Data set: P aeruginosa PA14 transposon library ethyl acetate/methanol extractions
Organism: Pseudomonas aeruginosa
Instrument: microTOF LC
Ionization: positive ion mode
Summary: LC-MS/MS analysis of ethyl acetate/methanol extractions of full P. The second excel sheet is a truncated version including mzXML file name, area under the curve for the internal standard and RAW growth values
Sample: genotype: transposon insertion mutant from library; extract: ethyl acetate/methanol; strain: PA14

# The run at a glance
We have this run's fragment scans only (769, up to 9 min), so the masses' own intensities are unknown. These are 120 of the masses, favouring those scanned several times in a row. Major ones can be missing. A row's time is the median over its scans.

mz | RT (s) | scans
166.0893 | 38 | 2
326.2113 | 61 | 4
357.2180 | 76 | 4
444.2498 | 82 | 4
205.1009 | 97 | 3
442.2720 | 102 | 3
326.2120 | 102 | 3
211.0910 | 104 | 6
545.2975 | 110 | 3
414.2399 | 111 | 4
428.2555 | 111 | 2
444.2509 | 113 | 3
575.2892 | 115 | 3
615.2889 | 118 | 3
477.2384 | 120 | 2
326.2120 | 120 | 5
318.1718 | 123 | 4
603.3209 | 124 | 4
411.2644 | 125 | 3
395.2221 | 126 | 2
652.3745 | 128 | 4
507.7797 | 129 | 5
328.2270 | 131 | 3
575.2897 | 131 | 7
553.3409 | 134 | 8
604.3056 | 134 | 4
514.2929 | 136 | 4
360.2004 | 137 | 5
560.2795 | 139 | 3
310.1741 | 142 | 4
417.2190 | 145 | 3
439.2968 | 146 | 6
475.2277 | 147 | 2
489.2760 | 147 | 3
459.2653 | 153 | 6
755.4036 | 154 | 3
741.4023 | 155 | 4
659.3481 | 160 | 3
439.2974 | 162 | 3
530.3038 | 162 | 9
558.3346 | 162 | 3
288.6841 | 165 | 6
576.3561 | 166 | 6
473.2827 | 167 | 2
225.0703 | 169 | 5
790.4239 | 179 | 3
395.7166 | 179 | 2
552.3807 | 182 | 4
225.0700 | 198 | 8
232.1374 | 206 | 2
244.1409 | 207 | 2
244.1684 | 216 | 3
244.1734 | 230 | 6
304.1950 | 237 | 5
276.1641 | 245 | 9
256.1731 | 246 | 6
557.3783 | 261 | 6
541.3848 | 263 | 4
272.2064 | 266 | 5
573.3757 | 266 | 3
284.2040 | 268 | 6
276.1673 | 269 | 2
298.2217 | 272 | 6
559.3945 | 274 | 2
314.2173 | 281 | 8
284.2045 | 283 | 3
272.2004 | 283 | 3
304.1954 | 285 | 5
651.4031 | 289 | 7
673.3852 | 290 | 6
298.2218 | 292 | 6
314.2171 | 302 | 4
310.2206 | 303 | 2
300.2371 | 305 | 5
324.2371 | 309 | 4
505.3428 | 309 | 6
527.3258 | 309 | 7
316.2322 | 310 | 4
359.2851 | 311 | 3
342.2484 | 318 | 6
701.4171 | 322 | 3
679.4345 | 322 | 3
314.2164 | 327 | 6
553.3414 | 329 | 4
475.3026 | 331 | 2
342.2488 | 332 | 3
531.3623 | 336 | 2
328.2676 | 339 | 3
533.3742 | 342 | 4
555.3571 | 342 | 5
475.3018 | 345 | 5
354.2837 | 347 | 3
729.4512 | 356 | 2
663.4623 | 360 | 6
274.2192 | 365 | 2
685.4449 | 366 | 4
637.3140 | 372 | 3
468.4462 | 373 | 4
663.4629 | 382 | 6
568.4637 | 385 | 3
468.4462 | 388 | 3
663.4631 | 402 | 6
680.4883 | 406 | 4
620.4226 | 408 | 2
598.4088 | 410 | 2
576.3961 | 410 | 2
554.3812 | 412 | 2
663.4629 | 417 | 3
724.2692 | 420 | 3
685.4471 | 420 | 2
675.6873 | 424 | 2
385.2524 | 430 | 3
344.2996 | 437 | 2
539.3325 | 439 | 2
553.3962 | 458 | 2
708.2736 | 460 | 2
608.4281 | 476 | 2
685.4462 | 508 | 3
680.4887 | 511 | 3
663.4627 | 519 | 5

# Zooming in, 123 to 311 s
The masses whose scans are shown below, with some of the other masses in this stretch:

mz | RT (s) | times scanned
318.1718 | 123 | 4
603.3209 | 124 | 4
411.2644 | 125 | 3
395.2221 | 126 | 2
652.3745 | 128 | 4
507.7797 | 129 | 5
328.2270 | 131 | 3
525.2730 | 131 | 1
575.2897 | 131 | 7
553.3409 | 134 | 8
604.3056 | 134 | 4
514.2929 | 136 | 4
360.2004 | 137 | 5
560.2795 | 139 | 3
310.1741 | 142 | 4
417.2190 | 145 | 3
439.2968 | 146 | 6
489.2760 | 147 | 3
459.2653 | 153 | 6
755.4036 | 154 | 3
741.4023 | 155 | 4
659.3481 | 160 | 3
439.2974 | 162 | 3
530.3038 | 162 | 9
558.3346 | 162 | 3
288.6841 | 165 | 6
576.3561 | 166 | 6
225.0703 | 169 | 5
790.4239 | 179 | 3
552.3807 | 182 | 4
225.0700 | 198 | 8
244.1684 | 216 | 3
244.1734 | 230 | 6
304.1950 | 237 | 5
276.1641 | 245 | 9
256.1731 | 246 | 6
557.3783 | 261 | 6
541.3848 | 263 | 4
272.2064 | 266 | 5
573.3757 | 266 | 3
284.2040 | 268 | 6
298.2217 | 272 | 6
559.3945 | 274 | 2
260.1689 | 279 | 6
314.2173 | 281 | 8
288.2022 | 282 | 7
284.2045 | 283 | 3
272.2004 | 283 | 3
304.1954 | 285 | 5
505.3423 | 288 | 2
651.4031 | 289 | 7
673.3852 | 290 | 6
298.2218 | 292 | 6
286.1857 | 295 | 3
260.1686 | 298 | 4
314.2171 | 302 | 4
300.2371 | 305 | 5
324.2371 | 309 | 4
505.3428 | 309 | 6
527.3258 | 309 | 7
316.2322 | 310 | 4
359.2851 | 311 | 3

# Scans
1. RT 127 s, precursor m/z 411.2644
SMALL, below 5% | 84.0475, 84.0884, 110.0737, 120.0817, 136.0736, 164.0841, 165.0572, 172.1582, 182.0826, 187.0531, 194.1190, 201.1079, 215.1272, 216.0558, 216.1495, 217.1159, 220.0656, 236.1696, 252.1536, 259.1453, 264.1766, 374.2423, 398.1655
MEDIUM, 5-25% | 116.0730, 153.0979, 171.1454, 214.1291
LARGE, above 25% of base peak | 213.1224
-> [M+H]+ of C20H34N4O5; a weak lead is CC(C)C(N)C(=O)NC(C(=O)N1CCCC1C(=O)N1CCCC1C(=O)O)C(C)C or something close to it. This scan alone may not settle the call.
Assigned peaks: m/z 120.0817 C8H10N+; m/z 194.1190 C11H16NO2+; m/z 213.1224 C10H17N2O3+; m/z 217.1159 C9H17N2O4+; m/z 252.1536 C9H22N3O5+

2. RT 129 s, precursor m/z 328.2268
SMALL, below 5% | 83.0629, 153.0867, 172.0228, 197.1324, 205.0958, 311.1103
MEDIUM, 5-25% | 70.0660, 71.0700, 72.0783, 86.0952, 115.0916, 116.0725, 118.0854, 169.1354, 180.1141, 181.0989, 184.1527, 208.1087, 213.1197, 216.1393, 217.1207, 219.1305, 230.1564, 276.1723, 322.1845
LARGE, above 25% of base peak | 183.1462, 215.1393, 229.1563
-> Likely formula C16H29N3O4 ([M+H]+, ion C16H30N3O4+). This scan alone may not settle the call.
Assigned peaks: m/z 70.0660 C4H8N+; m/z 86.0952 C5H12N+; m/z 118.0854 C5H12NO2+; m/z 153.0867 C4H13N2O4+; m/z 169.1354 C9H17N2O+; m/z 180.1141 C9H14N3O+; m/z 181.0989 C9H13N2O2+; m/z 197.1324 C15H17+; m/z 215.1393 C10H19N2O3+; m/z 216.1393 C14H18NO+; m/z 229.1563 C11H21N2O3+; m/z 230.1564 C15H20NO+; m/z 276.1723 C15H22N3O2+
Structure candidates for C16H29N3O4 [M+H]+, most likely first: Ile-Pro-Val, CCC(C)C(N)C(=O)N1CCCC1C(=O)NC(C(=O)O)C(C)C 15%; CCC(C)C(NC(=O)C1CCCN1C(=O)C(N)C(C)C)C(=O)O 5%; Leu-Pro-Val, CC(C)CC(N)C(=O)N1CCCC1C(=O)NC(C(=O)O)C(C)C 5%; Diprotin B, CC(C)CC(NC(=O)C1CCCN1C(=O)C(N)C(C)C)C(=O)O 4%; not listed 71%

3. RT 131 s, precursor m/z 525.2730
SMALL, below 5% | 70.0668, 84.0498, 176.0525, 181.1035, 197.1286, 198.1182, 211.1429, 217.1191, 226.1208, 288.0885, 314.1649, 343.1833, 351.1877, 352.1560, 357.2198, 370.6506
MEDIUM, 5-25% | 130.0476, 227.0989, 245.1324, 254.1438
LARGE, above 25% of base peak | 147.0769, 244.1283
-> Ion formula probably C23H37N6O8+. This scan alone may not settle the call.
Assigned peaks: m/z 147.0769 C5H11N2O3+; m/z 227.0989 C5H15N4O6+; m/z 244.1283 C10H18N3O4+; m/z 254.1438 C7H20N5O5+

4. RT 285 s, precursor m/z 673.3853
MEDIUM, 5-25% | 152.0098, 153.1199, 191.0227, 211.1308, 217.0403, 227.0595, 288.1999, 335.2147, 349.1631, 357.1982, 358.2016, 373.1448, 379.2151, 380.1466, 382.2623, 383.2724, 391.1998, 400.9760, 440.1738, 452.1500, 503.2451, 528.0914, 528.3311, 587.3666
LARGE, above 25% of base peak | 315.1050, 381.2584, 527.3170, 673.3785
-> Ion formula probably C32H58NaO13+. This scan alone may not settle the call.
Assigned peaks: m/z 381.2584 C20H38NaO5+; m/z 383.2724 C20H40NaO5+; m/z 391.1998 C18H31O9+; m/z 527.3170 C26H48NaO9+; m/z 587.3666 C27H55O13+; m/z 673.3785 precursor
Structure candidates for C32H58O13 [M+Na]+, most likely first: Rha-Rha-C10-C10, CCCCCCCC(CC(=O)O)OC(=O)CC(CCCCCCC)OC1OC(C)C(O)C(O)C1OC1OC(C)C(O)C(O)C1O 28%; CCCCCCCC(CC(=O)O)OC(=O)CC(CCCCCCC)OC1OC(C)C(O)C(OC2OC(C)C(O)C(O)C2O)C1O 4%; CCCCCCCC(CC(=O)O)OC(=O)CC(CCCCCCC)OC1(OC2OC(C)C(O)C(O)C2O)COC(C)C(O)C1O 3%; not listed 65%

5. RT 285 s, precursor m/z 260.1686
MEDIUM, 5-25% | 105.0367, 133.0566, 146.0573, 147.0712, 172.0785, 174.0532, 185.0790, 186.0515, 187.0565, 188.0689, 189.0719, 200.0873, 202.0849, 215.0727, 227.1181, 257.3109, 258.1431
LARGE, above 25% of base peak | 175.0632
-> Likely calcium adduct ion: CaC15H26N+.

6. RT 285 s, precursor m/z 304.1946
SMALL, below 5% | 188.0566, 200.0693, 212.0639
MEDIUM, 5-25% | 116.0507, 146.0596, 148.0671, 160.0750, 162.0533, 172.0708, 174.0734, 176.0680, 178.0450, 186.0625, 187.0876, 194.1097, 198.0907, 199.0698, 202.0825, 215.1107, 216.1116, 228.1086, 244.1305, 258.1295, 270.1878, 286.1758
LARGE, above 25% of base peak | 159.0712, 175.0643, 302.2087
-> Ion formula probably C18H26NO3+. This scan alone may not settle the call. Much of the strong signal is not assigned to this ion.

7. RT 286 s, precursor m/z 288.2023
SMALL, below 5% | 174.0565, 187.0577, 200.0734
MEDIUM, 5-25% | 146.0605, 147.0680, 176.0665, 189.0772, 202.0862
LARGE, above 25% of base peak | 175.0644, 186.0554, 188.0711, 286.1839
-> Likely calcium adduct ion: CaC17H30N+.

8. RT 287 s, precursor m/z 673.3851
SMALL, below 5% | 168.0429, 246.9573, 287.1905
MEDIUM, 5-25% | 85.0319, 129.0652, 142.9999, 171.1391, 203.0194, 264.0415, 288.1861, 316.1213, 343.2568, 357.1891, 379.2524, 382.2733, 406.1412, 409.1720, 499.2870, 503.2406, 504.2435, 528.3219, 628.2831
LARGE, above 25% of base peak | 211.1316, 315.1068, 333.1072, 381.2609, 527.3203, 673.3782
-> Ion formula probably C32H58NaO13+. This scan alone may not settle the call.
Assigned peaks: m/z 171.1391 C10H19O2+; m/z 203.0194 C7H7O7+; m/z 343.2568 C21H36NaO2+; m/z 503.2406 C22H40NaO11+; m/z 673.3782 precursor
Structure candidates for C32H58O13 [M+Na]+, most likely first: Rha-Rha-C10-C10, CCCCCCCC(CC(=O)O)OC(=O)CC(CCCCCCC)OC1OC(C)C(O)C(O)C1OC1OC(C)C(O)C(O)C1O 24%; CCCCCCCC(CC(=O)O)OC(=O)CC(CCCCCCC)OC1OC(C)C(O)C(OC2OC(C)C(O)C(O)C2O)C1O 4%; CC1OC(OC2C(OCCCCCCCCCC(=O)OCCCCCCCCCC(=O)O)OC(C)C(O)C2O)C(O)C(O)C1O 3%; not listed 69%

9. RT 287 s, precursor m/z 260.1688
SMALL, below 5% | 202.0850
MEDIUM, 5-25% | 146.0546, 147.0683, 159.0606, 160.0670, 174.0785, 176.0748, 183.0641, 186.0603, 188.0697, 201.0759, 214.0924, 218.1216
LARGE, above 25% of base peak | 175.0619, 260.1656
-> Likely calcium adduct ion: CaC15H26N+. This scan alone may not settle the call.

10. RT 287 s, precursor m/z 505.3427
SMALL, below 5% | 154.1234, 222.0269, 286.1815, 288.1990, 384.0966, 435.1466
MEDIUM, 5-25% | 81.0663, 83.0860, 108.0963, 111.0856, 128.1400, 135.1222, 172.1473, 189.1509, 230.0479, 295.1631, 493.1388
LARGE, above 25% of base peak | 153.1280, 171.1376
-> Ion formula probably C26H49O9+. This scan alone may not settle the call.
Assigned peaks: m/z 83.0860 C6H11+; m/z 153.1280 C10H17O+; m/z 171.1376 C10H19O2+
Structure candidates for C26H48O9 [M+H]+, most likely first: Rha-C10-C10, CCCCCCCC(CC(=O)O)OC(=O)CC(CCCCCCC)OC1OC(C)C(O)C(O)C1O 23%; CCCCCCCCCCCC(CC(=O)OC(CCC)CC(=O)O)OC1OC(C)C(O)C(O)C1O 3%; CCCCCCCCCCCC(CC(=O)O)OC(=O)CC(CCC)OC1OC(C)C(O)C(O)C1O 3%; not listed 71%

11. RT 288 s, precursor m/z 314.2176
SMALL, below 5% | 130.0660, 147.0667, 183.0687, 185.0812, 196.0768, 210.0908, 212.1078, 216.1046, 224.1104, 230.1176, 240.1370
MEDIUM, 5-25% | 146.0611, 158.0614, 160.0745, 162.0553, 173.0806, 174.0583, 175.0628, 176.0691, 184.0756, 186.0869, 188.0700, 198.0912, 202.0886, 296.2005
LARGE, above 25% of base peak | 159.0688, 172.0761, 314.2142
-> Likely calcium adduct ion: CaC17H33NNa+.

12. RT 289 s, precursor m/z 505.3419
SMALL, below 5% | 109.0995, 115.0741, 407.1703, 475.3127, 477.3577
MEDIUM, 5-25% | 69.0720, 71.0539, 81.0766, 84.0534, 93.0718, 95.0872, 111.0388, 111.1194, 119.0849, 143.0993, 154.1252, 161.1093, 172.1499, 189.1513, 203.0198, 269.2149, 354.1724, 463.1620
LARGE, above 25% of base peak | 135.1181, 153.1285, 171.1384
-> Likely Rha-C10-C10, CCCCCCCC(CC(=O)O)OC(=O)CC(CCCCCCC)OC1OC(C)C(O)C(O)C1O or a close isomer (C26H48O9, [M+H]+). Likely class: Fatty Acyls.
Assigned peaks: m/z 95.0872 C7H11+; m/z 115.0741 C6H11O2+; m/z 119.0849 C9H11+; m/z 135.1181 C10H15+; m/z 153.1285 C10H17O+; m/z 171.1384 C10H19O2+; m/z 203.0198 C7H7O7+

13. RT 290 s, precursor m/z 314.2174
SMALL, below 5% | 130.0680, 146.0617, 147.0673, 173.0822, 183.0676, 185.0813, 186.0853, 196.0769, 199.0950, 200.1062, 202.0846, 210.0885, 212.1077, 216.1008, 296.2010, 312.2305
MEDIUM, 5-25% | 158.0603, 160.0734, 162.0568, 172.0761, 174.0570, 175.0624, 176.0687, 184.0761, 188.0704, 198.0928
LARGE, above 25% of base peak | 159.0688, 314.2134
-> Likely calcium adduct ion: CaC17H33NNa+.

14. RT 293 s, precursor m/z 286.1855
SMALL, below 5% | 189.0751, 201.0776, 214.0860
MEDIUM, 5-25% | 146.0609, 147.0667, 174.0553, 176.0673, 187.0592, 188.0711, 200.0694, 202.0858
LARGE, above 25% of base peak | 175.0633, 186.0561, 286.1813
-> Likely calcium adduct ion: CaC17H28N+.

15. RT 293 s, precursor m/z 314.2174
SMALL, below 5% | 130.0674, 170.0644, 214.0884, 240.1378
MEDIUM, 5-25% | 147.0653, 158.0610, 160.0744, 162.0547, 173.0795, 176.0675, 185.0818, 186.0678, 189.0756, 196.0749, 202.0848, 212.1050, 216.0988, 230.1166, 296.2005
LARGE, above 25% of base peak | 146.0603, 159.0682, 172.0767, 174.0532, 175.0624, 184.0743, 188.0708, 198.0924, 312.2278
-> Likely calcium adduct ion: CaC17H33NNa+.

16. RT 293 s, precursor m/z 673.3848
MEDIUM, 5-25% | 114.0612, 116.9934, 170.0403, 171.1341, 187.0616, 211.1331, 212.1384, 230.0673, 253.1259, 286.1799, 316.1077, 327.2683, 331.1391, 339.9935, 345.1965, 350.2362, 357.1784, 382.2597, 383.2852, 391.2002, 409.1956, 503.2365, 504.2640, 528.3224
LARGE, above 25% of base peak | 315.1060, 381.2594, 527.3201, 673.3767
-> Ion formula probably C32H58NaO13+. This scan alone may not settle the call.
Assigned peaks: m/z 187.0616 C8H11O5+; m/z 211.1331 C12H19O3+; m/z 253.1259 C10H21O7+; m/z 391.2002 C18H31O9+; m/z 673.3767 precursor
Structure candidates for C32H58O13 [M+Na]+, most likely first: Rha-Rha-C10-C10, CCCCCCCC(CC(=O)O)OC(=O)CC(CCCCCCC)OC1OC(C)C(O)C(O)C1OC1OC(C)C(O)C(O)C1O 28%; CCCCCCCC(CC(=O)O)OC(=O)CC(CCCCCCC)OC1OC(C)C(O)C(OC2OC(C)C(O)C(O)C2O)C1O 8%; CCCCCCCC(CC(=O)O)OC(=O)CC(CCCCCCC)OC1(OC2OC(C)C(O)C(O)C2O)COC(C)C(O)C1O 7%; CCCCCC(C)C(CC(=O)O)OC(=O)CC(OC1OC(C)C(O)C(O)C1OC1OC(C)C(O)C(O)C1O)C(C)CCCCC 5%; not listed 52%

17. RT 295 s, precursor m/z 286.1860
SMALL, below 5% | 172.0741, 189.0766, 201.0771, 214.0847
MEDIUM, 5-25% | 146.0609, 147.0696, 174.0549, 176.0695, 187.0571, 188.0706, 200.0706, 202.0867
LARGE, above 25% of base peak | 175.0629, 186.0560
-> Likely calcium adduct ion: CaC15H29NNa+.

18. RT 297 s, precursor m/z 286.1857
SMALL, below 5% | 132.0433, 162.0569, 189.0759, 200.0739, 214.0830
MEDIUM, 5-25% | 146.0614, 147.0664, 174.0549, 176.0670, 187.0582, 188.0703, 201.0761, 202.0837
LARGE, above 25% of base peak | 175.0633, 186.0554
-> Likely calcium adduct ion: CaC15H29NNa+.

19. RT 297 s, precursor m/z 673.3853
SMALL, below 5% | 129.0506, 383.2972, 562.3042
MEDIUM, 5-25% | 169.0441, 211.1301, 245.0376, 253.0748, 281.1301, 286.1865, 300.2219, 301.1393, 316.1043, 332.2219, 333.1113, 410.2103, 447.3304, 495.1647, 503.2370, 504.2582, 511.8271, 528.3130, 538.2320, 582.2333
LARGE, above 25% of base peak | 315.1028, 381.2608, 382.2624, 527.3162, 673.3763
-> Ion formula probably C32H58NaO13+. This scan alone may not settle the call.
Assigned peaks: m/z 129.0506 C4H10NaO3+; m/z 211.1301 C10H20NaO3+; m/z 447.3304 C24H47O7+; m/z 527.3162 C26H48NaO9+; m/z 673.3763 precursor
Structure candidates for C32H58O13 [M+Na]+, most likely first: Rha-Rha-C10-C10, CCCCCCCC(CC(=O)O)OC(=O)CC(CCCCCCC)OC1OC(C)C(O)C(O)C1OC1OC(C)C(O)C(O)C1O 21%; CCCCCCCC(CC(=O)O)OC(=O)CC(CCCCCCC)OC1OC(C)C(O)C(OC2OC(C)C(O)C(O)C2O)C1O 8%; CCCCCCCC(CC(=O)O)OC(=O)CC(CCCCCCC)OC1(OC2OC(C)C(O)C(O)C2O)COC(C)C(O)C1O 6%; CCCCCC(C)C(CC(=O)O)OC(=O)CC(OC1OC(C)C(O)C(O)C1OC1OC(C)C(O)C(O)C1O)C(C)CCCCC 4%; not listed 61%

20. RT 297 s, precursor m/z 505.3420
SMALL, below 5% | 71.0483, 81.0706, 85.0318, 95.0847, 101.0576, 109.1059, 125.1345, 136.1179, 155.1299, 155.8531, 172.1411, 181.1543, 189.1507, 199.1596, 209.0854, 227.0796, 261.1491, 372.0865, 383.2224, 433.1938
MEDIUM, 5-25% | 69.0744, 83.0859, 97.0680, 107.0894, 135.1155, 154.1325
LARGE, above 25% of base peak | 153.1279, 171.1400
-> Likely Rha-C10-C10, CCCCCCCC(CC(=O)O)OC(=O)CC(CCCCCCC)OC1OC(C)C(O)C(O)C1O or a close isomer (C26H48O9, [M+H]+).
Assigned peaks: m/z 83.0859 C6H11+; m/z 135.1155 C10H15+; m/z 153.1279 C10H17O+

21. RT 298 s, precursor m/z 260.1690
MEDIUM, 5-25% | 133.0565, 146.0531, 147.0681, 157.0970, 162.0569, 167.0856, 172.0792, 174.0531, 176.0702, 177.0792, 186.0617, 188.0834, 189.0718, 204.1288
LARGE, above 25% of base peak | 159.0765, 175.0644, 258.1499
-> Likely calcium adduct ion: CaC15H26N+. This scan alone may not settle the call.

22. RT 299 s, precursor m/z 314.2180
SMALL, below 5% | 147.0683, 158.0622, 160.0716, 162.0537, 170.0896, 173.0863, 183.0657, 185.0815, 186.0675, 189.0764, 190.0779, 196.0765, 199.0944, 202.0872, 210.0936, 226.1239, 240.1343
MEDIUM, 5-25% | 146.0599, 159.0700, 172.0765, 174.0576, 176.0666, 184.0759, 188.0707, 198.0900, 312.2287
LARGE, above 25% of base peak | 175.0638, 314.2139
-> Likely magnesium adduct ion: MgC16H31N2ONa+.

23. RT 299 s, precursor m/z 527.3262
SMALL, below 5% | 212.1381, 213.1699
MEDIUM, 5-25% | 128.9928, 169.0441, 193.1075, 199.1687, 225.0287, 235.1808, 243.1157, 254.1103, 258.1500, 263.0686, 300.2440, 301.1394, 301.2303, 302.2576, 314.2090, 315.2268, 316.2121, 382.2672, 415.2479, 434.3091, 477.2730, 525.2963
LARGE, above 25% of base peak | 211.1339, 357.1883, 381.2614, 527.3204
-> Elutes with scan 20, and the two masses fit one molecule, C26H48O9, as [M+H]+ there and [M+Na]+ here. Likely Rha-C10-C10, CCCCCCCC(CC(=O)O)OC(=O)CC(CCCCCCC)OC1OC(C)C(O)C(O)C1O or a close isomer (C26H48O9, [M+Na]+).
Assigned peaks: m/z 193.1075 C8H17O5+; m/z 199.1687 C12H23O2+; m/z 211.1339 C12H19O3+; m/z 315.2268 C19H32NaO2+; m/z 381.2614 C20H38NaO5+; m/z 527.3204 precursor

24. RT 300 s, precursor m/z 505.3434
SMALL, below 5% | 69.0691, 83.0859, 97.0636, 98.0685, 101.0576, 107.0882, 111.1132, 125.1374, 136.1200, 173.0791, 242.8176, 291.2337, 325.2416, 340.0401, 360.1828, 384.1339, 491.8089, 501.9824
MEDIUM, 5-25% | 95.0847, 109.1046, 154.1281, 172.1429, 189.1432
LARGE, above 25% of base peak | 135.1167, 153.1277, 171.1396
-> Likely Rha-C10-C10, CCCCCCCC(CC(=O)O)OC(=O)CC(CCCCCCC)OC1OC(C)C(O)C(O)C1O or a close isomer (C26H48O9, [M+H]+).
Assigned peaks: m/z 83.0859 C6H11+; m/z 95.0847 C7H11+; m/z 135.1167 C10H15+; m/z 153.1277 C10H17O+; m/z 171.1396 C10H19O2+

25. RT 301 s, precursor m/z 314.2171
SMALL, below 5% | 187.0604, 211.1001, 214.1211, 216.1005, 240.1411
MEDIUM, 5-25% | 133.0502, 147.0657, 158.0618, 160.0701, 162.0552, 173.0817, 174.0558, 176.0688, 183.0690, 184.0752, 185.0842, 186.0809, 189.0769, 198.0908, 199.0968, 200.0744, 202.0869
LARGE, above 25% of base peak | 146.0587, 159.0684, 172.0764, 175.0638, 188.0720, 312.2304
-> Likely formula C20H27NO2 ([M+H]+, ion C20H28NO2+).
Assigned peaks: m/z 146.0587 C9H8NO+; m/z 158.0618 C10H8NO+; m/z 162.0552 C9H8NO2+; m/z 172.0764 C11H10NO+; m/z 174.0558 C10H8NO2+; m/z 184.0752 C12H10NO+; m/z 188.0720 C11H10NO2+; m/z 198.0908 C13H12NO+; m/z 202.0869 C12H12NO2+; m/z 214.1211 C14H16NO+
Structure candidates for C20H27NO2 [M+H]+, most likely first: 1-hydroxy-2-[(Z)-undec-4-enyl]quinolin-4-one, CCCCCCC=CCCCc1cc(=O)c2ccccc2n1O 8%; 1-methoxy-3-methyl-2-[(E)-non-2-enyl]quinolin-4-one, CCCCCCC=CCc1c(C)c(=O)c2ccccc2n1OC 5%; not listed 87%

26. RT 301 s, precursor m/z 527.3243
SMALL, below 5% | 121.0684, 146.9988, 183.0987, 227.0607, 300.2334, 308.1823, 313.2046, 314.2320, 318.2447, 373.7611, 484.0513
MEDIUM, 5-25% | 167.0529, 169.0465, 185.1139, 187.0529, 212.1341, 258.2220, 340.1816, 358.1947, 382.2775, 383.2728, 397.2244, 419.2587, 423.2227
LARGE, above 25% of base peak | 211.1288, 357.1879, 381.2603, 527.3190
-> Appears at about the same time as scan 20, and together they fit one molecule, C26H48O9, as [M+H]+ there and [M+Na]+ here. Likely Rha-C10-C10, CCCCCCCC(CC(=O)O)OC(=O)CC(CCCCCCC)OC1OC(C)C(O)C(O)C1O or a close isomer (C26H48O9, [M+Na]+).
Assigned peaks: m/z 169.0465 C6H10NaO4+; m/z 183.0987 C8H16NaO3+; m/z 185.1139 C8H18NaO3+; m/z 211.1288 C10H20NaO3+; m/z 313.2046 C17H29O5+; m/z 381.2603 C20H38NaO5+; m/z 383.2728 C20H40NaO5+; m/z 419.2587 C19H40NaO8+; m/z 527.3190 precursor

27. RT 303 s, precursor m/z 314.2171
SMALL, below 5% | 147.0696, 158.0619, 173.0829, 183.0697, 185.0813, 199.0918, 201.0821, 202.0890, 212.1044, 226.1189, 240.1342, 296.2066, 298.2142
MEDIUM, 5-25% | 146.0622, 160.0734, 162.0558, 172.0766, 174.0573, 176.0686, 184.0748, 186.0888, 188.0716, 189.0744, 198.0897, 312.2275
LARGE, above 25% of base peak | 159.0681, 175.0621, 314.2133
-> Likely calcium adduct ion: CaC17H33NNa+.

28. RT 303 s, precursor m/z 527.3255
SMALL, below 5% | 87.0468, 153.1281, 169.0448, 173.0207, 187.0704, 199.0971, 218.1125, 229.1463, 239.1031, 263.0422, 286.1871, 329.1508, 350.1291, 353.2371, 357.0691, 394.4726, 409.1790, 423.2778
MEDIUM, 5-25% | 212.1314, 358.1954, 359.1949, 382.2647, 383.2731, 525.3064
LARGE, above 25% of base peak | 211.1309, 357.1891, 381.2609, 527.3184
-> Appears at about the same time as scan 20, and the two masses fit one molecule, C26H48O9, as [M+H]+ there and [M+Na]+ here. Likely Rha-C10-C10, CCCCCCCC(CC(=O)O)OC(=O)CC(CCCCCCC)OC1OC(C)C(O)C(O)C1O or a close isomer (C26H48O9, [M+Na]+).
Assigned peaks: m/z 153.1281 C10H17O+; m/z 199.0971 C10H15O4+; m/z 381.2609 C20H38NaO5+; m/z 383.2731 C20H40NaO5+; m/z 527.3184 precursor

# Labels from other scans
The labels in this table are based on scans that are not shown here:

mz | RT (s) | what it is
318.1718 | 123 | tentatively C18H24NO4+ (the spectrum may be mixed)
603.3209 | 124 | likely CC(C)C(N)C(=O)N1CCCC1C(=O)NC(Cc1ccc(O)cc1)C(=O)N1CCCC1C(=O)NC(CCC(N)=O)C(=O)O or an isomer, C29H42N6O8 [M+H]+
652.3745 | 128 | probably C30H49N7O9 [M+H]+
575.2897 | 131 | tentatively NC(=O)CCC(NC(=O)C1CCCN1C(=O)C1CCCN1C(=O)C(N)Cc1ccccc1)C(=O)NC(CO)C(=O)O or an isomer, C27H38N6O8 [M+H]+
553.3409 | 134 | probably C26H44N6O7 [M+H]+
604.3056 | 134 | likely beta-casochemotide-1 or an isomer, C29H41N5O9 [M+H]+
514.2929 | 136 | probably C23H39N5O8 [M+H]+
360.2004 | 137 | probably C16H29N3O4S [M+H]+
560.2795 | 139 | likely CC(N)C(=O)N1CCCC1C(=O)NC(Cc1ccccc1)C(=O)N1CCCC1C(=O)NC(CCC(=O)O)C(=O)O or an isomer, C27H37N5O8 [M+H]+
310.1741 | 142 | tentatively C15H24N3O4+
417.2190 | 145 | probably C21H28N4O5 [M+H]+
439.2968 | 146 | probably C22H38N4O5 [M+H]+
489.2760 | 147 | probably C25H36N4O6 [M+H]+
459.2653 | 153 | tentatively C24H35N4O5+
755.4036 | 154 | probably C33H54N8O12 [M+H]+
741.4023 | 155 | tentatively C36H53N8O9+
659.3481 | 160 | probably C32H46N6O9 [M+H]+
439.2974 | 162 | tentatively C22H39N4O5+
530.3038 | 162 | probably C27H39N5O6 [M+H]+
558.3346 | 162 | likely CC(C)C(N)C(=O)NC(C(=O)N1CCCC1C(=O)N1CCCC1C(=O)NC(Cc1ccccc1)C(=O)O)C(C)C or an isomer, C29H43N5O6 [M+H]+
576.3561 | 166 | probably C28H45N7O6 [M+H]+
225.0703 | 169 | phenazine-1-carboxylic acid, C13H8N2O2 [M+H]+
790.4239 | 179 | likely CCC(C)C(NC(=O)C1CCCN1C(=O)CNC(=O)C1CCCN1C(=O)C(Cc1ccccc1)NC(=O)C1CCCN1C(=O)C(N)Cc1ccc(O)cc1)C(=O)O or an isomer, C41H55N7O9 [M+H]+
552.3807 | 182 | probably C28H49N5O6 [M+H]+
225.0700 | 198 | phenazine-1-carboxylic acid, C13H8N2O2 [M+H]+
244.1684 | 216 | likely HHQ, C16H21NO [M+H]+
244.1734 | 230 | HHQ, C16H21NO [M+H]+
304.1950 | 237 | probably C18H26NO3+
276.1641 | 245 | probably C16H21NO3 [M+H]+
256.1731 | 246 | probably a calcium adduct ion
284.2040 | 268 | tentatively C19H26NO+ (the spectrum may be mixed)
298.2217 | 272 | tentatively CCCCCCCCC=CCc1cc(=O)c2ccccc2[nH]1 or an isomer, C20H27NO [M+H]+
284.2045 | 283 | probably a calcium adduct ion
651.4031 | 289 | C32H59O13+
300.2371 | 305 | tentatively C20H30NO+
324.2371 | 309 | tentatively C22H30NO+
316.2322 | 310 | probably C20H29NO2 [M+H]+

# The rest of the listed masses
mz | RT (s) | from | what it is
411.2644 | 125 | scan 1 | tentatively CC(C)C(N)C(=O)NC(C(=O)N1CCCC1C(=O)N1CCCC1C(=O)O)C(C)C or an isomer, C20H34N4O5 [M+H]+
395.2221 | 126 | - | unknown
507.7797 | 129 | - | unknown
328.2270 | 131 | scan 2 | probably C16H29N3O4 [M+H]+
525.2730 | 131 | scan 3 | tentatively C23H37N6O8+
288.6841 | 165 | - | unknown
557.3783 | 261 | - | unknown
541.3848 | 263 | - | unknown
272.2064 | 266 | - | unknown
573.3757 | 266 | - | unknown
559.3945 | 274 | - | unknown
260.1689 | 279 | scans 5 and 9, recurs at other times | probably a calcium adduct ion (perhaps background, or a peak's tail)
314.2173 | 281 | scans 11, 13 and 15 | probably a calcium adduct ion
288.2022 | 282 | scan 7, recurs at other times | probably a calcium adduct ion (perhaps background, or a peak's tail)
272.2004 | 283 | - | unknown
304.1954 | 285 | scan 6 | tentatively C18H26NO3+ (the spectrum may be mixed)
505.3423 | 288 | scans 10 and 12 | likely Rha-C10-C10 or an isomer, C26H48O9 [M+H]+
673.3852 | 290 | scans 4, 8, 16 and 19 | tentatively C32H58NaO13+
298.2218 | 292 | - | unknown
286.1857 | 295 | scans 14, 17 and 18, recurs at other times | probably a calcium adduct ion (perhaps background, or a peak's tail)
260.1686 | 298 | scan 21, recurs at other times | probably a calcium adduct ion (perhaps background, or a peak's tail)
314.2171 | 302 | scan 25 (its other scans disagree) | probably C20H27NO2 [M+H]+
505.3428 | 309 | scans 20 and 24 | likely Rha-C10-C10 or an isomer, C26H48O9 [M+H]+
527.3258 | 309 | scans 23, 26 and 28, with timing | probably [M+Na]+ of the molecule that gives 505.3428 (likely Rha-C10-C10 or an isomer)
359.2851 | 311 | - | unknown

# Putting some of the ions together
- At 309 s, 2 masses probably come from one molecule, likely Rha-C10-C10 or an isomer (C26H48O9): 505.3428 [M+H]+ and 527.3258 [M+Na]+.